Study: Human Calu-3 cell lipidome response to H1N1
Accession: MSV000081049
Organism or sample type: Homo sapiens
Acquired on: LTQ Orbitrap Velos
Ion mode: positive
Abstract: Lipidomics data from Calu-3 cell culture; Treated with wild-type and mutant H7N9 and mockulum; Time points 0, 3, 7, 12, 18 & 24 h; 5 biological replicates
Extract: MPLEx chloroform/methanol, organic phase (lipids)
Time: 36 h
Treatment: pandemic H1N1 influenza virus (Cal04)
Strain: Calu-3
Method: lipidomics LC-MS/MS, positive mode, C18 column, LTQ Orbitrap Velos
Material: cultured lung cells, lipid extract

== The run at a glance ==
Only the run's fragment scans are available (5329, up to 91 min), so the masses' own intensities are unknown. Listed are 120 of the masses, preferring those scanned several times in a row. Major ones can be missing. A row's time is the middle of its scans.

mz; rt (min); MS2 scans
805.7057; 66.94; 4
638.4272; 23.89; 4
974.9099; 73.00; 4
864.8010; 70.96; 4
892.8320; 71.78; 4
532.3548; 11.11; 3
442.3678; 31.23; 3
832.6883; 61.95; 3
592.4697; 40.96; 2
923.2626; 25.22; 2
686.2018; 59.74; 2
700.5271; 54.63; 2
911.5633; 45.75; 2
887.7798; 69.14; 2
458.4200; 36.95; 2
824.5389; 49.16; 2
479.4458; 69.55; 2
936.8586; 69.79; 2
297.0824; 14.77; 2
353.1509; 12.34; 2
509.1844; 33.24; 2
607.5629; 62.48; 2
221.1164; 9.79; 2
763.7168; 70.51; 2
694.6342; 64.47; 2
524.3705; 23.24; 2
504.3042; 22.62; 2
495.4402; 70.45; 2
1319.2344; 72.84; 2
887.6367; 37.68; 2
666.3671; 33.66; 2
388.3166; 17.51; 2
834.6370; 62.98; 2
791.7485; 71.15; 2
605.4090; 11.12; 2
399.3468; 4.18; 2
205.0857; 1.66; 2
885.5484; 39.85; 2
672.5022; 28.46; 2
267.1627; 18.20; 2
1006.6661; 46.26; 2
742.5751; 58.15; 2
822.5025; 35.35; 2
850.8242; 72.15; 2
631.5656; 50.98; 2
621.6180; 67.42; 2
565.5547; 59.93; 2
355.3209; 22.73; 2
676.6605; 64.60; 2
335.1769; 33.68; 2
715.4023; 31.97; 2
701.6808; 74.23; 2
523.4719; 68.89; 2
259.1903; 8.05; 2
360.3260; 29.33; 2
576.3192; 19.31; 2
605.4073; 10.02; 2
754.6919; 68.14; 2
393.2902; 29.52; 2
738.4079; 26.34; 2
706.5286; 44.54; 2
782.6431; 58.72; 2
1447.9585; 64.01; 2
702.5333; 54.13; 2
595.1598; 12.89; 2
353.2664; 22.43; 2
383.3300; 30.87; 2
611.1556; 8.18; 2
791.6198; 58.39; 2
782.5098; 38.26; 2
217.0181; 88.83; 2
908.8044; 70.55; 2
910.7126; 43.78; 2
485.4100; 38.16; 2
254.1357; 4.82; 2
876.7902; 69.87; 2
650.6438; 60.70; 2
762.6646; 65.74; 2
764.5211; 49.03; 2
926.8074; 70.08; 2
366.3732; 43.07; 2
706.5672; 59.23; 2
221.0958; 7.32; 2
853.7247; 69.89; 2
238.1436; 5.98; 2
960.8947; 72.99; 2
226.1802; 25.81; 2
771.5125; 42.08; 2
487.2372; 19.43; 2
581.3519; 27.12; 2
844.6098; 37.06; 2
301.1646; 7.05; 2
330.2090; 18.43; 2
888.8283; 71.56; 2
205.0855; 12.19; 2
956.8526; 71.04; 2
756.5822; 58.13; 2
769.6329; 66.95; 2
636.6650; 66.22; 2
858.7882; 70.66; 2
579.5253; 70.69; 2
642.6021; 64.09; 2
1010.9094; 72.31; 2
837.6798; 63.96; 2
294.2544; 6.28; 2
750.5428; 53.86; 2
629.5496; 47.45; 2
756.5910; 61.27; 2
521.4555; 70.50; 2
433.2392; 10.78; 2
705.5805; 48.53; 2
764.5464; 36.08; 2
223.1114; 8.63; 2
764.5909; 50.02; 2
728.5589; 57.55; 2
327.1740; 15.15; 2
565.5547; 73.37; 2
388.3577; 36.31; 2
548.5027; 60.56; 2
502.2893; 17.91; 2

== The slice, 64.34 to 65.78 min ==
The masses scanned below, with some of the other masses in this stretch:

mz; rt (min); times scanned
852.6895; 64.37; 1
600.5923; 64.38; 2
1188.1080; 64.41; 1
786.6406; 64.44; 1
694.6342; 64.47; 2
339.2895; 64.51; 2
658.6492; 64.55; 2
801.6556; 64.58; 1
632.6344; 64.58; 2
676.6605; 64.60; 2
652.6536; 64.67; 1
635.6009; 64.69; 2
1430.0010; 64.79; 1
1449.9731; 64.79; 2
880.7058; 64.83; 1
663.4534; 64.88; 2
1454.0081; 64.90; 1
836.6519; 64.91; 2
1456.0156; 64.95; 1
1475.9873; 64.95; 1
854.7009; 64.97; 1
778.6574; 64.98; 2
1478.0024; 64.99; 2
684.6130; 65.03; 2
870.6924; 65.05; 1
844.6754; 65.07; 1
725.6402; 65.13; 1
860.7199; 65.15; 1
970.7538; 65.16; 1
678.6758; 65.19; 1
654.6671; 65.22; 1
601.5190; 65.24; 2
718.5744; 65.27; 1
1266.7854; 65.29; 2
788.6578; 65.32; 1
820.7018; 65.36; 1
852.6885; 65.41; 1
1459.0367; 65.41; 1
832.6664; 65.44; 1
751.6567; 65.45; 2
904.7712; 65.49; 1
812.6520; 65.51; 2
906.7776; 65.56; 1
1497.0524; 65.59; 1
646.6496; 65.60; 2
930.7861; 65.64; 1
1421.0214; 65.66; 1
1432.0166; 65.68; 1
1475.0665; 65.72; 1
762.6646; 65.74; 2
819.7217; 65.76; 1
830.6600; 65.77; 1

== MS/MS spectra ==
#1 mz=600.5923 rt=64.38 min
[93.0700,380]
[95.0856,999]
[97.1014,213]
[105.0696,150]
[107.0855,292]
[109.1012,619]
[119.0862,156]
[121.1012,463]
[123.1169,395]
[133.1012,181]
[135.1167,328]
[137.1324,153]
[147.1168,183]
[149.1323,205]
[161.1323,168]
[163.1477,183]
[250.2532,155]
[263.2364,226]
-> Tentative formulas, best first: C37H78NO4+, score 0.85. Top candidate: [M+NH4]+ of C37H74O4. Assuming C37H78NO4+: assigned product ions: 263.2364 C18H31O+, 250.2532 C17H32N+, 163.1477 C12H19+, 161.1323 C12H17+, 149.1323 C11H17+, 147.1168 C11H15+, 137.1324 C10H17+, 135.1167 C10H15+, 133.1012 C10H13+, 123.1169 C9H15+, 121.1012 C9H13+, 119.0862 C9H11+, 109.1012 C8H13+, 107.0855 C8H11+, 105.0696 C8H9+, 97.1014 C7H13+, 95.0856 C7H11+, 93.0700 C7H9+.

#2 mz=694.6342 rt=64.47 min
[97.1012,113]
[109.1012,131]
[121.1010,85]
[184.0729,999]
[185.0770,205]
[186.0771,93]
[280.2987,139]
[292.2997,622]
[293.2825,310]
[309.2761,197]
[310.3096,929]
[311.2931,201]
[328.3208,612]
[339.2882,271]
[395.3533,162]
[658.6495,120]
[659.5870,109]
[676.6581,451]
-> Low-mass fragments fit 121.1010 C9H13+, 109.1012 C8H13+, 97.1012 C7H13+.

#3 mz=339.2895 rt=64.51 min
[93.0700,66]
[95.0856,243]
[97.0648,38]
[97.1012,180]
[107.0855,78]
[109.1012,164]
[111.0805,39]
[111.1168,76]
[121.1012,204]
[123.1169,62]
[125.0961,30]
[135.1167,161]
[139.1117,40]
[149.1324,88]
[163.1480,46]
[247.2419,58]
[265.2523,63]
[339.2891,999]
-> Ion formula C21H39O3+; adduct and structure open. May be an in-source fragment. (p = 1.00).
Fragment ions:
  93.0700 = C7H9+
  95.0856 = C7H11+
  97.0648 = C6H9O+
  97.1012 = C7H13+
  107.0855 = C8H11+
  109.1012 = C8H13+
  111.0805 = C7H11O+
  111.1168 = C8H15+
  121.1012 = C9H13+
  123.1169 = C9H15+
  125.0961 = C8H13O+
  135.1167 = C10H15+
  139.1117 = C9H15O+
  149.1324 = C11H17+
  163.1480 = C12H19+
  247.2419 = C18H31+
  265.2523 = C18H33O+
  339.2891 = C21H39O3+ precursor

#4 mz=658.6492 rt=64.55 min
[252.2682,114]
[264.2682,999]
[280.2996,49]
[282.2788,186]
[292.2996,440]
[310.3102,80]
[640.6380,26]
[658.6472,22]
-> Level 3: Cer 44:2;O2 | C44H85NO3 | [M+H-H2O]+.
Fragment ions:
  252.2682 = C17H34N+
  264.2682 = C18H34N+
  280.2996 = C19H38N+
  282.2788 = C18H36NO+
  292.2996 = C20H38N+
  310.3102 = C20H40NO+
  658.6472 = C44H84NO2+ precursor

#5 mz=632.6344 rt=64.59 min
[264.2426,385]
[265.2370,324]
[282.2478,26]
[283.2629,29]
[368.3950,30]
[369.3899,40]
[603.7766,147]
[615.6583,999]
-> Ion formula C42H82NO2+; adduct and structure open. A better scan would help confirm this. Some main peaks are unassigned, so the spectrum may be mixed.

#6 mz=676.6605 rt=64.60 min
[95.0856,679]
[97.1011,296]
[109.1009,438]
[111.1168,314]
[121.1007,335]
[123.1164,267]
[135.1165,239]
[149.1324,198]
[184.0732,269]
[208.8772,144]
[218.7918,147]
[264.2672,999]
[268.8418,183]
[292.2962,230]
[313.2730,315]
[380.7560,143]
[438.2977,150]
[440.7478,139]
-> Probably Cer 44:2;O2, C44H85NO3, as [M+H]+. (p = 0.71).
Fragment ions:
  95.0856 = C7H11+
  97.1011 = C7H13+
  109.1009 = C8H13+
  111.1168 = C8H15+
  121.1007 = C9H13+
  123.1164 = C9H15+
  135.1165 = C10H15+
  149.1324 = C11H17+
  264.2672 = C18H34N+
  313.2730 = C19H37O3+

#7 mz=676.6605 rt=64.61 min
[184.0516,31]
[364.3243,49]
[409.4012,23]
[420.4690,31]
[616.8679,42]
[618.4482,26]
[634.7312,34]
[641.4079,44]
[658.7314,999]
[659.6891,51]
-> Ion formula C44H86NO3+; adduct and structure open. A better scan would help confirm this.

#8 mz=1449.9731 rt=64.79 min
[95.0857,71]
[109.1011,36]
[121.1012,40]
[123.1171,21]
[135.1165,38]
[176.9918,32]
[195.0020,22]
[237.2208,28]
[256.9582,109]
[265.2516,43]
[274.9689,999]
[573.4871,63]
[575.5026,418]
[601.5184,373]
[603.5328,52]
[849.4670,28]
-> Tentative composition C79H144NaO17P2+. (p = 0.64).
Fragment ions:
  95.0857 = C7H11+
  121.1012 = C9H13+
  256.9582 = C3H8NaO8P2+
  265.2516 = C18H33O+
  274.9689 = C3H10NaO9P2+

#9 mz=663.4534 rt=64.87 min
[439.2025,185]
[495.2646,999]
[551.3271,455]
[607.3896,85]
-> Putatively Tris(2,4-di-tert-butylphenyl)phosphate (C42H63O4P, [M+H]+): CC(C)(C)c1ccc(OP(=O)(Oc2ccc(C(C)(C)C)cc2C(C)(C)C)Oc2ccc(C(C)(C)C)cc2C(C)(C)C)c(C(C)(C)C)c1.
Fragment ions:
  439.2025 = C26H32O4P+
  495.2646 = C30H40O4P+
  551.3271 = C34H48O4P+
  607.3896 = C38H56O4P+

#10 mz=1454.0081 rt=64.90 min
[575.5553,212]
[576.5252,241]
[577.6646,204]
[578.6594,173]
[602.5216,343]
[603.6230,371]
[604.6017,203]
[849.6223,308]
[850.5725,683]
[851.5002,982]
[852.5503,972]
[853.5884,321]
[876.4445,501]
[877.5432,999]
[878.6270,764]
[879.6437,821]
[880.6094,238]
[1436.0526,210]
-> Tentative composition C81H147O17P2+. This ion alone may not settle the call. Some main peaks are unassigned, so the spectrum may be mixed.

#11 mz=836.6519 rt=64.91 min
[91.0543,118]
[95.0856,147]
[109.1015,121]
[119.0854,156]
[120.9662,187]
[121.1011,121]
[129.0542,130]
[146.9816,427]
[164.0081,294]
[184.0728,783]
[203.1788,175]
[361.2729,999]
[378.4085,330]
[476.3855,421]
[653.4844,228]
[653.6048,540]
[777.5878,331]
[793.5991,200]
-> Ion formula C49H91NO7P+; adduct and structure open. (p = 0.98). Likely class: Glycerophospholipids.
Fragment ions:
  91.0543 = C7H7+
  95.0856 = C7H11+
  109.1015 = C8H13+
  119.0854 = C9H11+
  121.1011 = C9H13+
  129.0542 = C6H9O3+
  184.0728 = C5H15NO4P+
  203.1788 = C15H23+
  361.2729 = C23H37O3+
  378.4085 = C26H52N+
  476.3855 = C26H55NO4P+
  793.5991 = C46H84NO7P+•

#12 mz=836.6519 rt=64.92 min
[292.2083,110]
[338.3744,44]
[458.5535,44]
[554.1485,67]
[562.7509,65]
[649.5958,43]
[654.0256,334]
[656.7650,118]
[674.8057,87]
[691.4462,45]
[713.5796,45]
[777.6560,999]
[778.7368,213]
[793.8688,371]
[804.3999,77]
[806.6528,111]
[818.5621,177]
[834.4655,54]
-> Ion formula C49H91NO7P+; adduct and structure open. A better scan would help confirm this.

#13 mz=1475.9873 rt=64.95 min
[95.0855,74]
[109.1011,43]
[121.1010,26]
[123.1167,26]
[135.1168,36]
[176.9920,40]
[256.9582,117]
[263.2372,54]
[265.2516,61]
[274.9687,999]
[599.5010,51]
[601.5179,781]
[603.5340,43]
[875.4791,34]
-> Tentative composition C81H146NaO17P2+. (p = 0.71).
Fragment ions:
  95.0855 = C7H11+
  109.1011 = C8H13+
  256.9582 = C3H8NaO8P2+
  263.2372 = C18H31O+
  265.2516 = C18H33O+
  274.9687 = C3H10NaO9P2+

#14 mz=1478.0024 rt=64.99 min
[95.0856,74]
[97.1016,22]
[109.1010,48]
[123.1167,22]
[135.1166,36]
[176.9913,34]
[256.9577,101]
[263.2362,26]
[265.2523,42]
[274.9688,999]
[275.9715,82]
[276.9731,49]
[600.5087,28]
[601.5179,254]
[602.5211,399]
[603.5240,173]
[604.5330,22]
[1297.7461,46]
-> Tentatively the lipid CL 72:5 (C81H148O17P2, [M+Na]+). (p = 0.55).
Fragment ions:
  95.0856 = C7H11+
  109.1010 = C8H13+
  256.9577 = C3H8NaO8P2+
  265.2523 = C18H33O+
  274.9688 = C3H10NaO9P2+

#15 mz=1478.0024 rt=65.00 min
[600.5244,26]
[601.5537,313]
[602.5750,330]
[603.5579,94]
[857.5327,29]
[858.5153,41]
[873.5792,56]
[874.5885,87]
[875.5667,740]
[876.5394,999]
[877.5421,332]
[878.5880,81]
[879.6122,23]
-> Tentative composition C81H148NaO17P2+. A better scan would help confirm this. Some main peaks are unassigned, so the spectrum may be mixed.

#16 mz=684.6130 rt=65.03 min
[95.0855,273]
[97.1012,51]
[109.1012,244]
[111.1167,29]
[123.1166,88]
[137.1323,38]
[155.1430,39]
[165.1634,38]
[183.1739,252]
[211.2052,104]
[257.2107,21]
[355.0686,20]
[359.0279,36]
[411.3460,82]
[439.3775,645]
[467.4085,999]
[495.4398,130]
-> Lipid: TG 38:0 (C41H78O6, [M+NH4]+).
Fragment ions:
  95.0855 = C7H11+
  97.1012 = C7H13+
  109.1012 = C8H13+
  123.1166 = C9H15+
  183.1739 = C12H23O+
  211.2052 = C14H27O+
  411.3460 = C25H47O4+
  439.3775 = C27H51O4+
  467.4085 = C29H55O4+
  495.4398 = C31H59O4+

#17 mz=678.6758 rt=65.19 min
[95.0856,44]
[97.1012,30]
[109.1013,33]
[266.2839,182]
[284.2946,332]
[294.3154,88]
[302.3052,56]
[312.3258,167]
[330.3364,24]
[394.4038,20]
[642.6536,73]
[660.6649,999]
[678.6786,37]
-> Ion C44H88NO3+, likely [M+H]+ of C44H87NO3; structure open. (p = 0.99). Likely class: Sphingolipids.
Fragment ions:
  95.0856 = C7H11+
  266.2839 = C18H36N+
  284.2946 = C18H38NO+
  294.3154 = C20H40N+
  302.3052 = C18H40NO2+
  312.3258 = C20H42NO+
  642.6536 = C44H84NO+
  660.6649 = C44H86NO2+
  678.6786 = C44H88NO3+ precursor

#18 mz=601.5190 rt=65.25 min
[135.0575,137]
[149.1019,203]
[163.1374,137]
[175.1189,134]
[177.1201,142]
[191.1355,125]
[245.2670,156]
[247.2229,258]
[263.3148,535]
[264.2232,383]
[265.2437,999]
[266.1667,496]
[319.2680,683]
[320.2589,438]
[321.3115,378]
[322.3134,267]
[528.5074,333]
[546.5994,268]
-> Tentative composition C39H69O4+. A better scan would help confirm this. Some main peaks are unassigned, so the spectrum may be mixed.

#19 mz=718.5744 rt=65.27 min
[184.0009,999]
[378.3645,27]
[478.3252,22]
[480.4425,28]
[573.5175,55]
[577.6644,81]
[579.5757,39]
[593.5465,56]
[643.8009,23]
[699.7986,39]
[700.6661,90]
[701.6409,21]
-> Tentative composition C40H81NO7P+. (p = 0.79). Likely class: Glycerophospholipids.
Fragment ions:
  184.0009 = C3H7NO6P+

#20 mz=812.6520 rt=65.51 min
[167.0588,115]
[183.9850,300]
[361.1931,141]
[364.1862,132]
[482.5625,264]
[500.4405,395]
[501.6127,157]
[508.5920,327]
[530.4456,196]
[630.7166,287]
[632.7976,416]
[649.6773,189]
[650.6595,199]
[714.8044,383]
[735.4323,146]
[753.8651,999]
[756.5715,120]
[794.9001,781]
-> Tentative composition C47H91NO7P+. A better scan would help confirm this.

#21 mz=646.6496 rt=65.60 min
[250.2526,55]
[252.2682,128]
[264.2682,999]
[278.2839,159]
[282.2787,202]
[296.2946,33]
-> Cer 18:1;O2/25:0, C43H85NO3, [M+H-H2O]+; ceramide by its class-specific fragments.
Fragment ions:
  250.2526 = C17H32N+
  252.2682 = C17H34N+
  264.2682 = C18H34N+
  278.2839 = C19H36N+
  282.2787 = C18H36NO+

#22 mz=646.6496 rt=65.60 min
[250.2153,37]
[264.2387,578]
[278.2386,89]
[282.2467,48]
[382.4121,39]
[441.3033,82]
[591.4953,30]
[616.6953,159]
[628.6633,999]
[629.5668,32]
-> Ion formula C43H84NO2+; adduct and structure open. A better scan would help confirm this. Some main peaks are unassigned, so the spectrum may be mixed.

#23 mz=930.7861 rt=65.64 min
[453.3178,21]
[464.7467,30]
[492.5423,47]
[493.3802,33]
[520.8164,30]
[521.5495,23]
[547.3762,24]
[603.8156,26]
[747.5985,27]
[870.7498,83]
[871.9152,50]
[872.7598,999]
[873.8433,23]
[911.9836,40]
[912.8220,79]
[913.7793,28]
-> Tentatively the lipid PC 46:0 (C54H109NO8P, [M]+). (p = 0.56)

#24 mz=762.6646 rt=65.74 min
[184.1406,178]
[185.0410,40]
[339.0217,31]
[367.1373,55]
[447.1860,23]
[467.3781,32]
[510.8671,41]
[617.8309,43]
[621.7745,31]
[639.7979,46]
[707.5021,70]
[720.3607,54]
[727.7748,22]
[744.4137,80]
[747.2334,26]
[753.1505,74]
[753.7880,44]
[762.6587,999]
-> Ion formula C47H88NO6+; adduct and structure open. A better scan would help confirm this.

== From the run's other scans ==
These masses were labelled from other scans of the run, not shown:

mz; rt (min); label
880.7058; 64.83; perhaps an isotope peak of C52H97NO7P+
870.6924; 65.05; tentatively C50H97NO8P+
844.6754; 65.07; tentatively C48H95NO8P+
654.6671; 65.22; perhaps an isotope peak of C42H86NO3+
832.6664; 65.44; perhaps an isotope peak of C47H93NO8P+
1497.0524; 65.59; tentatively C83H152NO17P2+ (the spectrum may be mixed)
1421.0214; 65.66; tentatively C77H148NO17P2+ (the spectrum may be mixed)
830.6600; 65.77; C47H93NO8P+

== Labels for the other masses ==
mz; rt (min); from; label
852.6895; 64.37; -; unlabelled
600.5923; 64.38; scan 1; unlabelled
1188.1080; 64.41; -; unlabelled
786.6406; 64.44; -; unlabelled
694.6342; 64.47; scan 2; unlabelled
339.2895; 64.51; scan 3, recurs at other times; C21H39O3+ (perhaps background, or a peak's tail)
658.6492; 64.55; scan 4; Cer 44:2;O2, C44H85NO3 [M+H-H2O]+
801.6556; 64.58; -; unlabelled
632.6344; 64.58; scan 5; probably C42H82NO2+ (the spectrum may be mixed)
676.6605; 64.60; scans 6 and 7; likely Cer 44:2;O2, C44H85NO3 [M+H]+
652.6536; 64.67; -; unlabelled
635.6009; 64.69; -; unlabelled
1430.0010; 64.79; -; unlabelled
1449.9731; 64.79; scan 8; tentatively C79H144NaO17P2+
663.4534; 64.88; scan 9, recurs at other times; putatively Tris(2,4-di-tert-butylphenyl)phosphate, C42H63O4P [M+H]+, usually a lab contaminant (perhaps background, or a peak's tail)
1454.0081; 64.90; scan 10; tentatively C81H147O17P2+ (the spectrum may be mixed)
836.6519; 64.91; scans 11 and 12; C49H91NO7P+
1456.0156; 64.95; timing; probably [M+H]+ of the molecule that gives 1478.0024 (tentatively CL 72:5)
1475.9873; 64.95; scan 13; tentatively C81H146NaO17P2+
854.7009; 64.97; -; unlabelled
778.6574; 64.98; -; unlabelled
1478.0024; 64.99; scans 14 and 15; tentatively CL 72:5, C81H148O17P2 [M+Na]+
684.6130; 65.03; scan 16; TG 38:0, C41H78O6 [M+NH4]+
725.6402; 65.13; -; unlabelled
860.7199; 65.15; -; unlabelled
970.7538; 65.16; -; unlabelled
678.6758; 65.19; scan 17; probably C44H87NO3 [M+H]+
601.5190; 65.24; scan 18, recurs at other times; tentatively C39H69O4+ (the spectrum may be mixed) (perhaps background, or a peak's tail)
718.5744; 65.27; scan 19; tentatively C40H81NO7P+
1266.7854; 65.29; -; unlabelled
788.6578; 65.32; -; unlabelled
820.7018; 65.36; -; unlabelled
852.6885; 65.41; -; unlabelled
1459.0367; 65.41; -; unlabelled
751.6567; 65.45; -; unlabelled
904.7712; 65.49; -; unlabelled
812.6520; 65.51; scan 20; tentatively C47H91NO7P+
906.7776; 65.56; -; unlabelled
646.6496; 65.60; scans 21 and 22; Cer 18:1;O2/25:0, C43H85NO3 [M+H-H2O]+
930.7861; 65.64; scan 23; tentatively PC 46:0, C54H109NO8P [M]+
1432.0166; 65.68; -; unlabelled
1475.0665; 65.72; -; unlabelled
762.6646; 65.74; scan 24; probably C47H88NO6+
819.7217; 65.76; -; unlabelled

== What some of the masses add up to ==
- At 64.99 min, 2 masses probably come from one molecule, tentatively CL 72:5 (C81H148O17P2): 1478.0024 [M+Na]+ and 1456.0156 [M+H]+.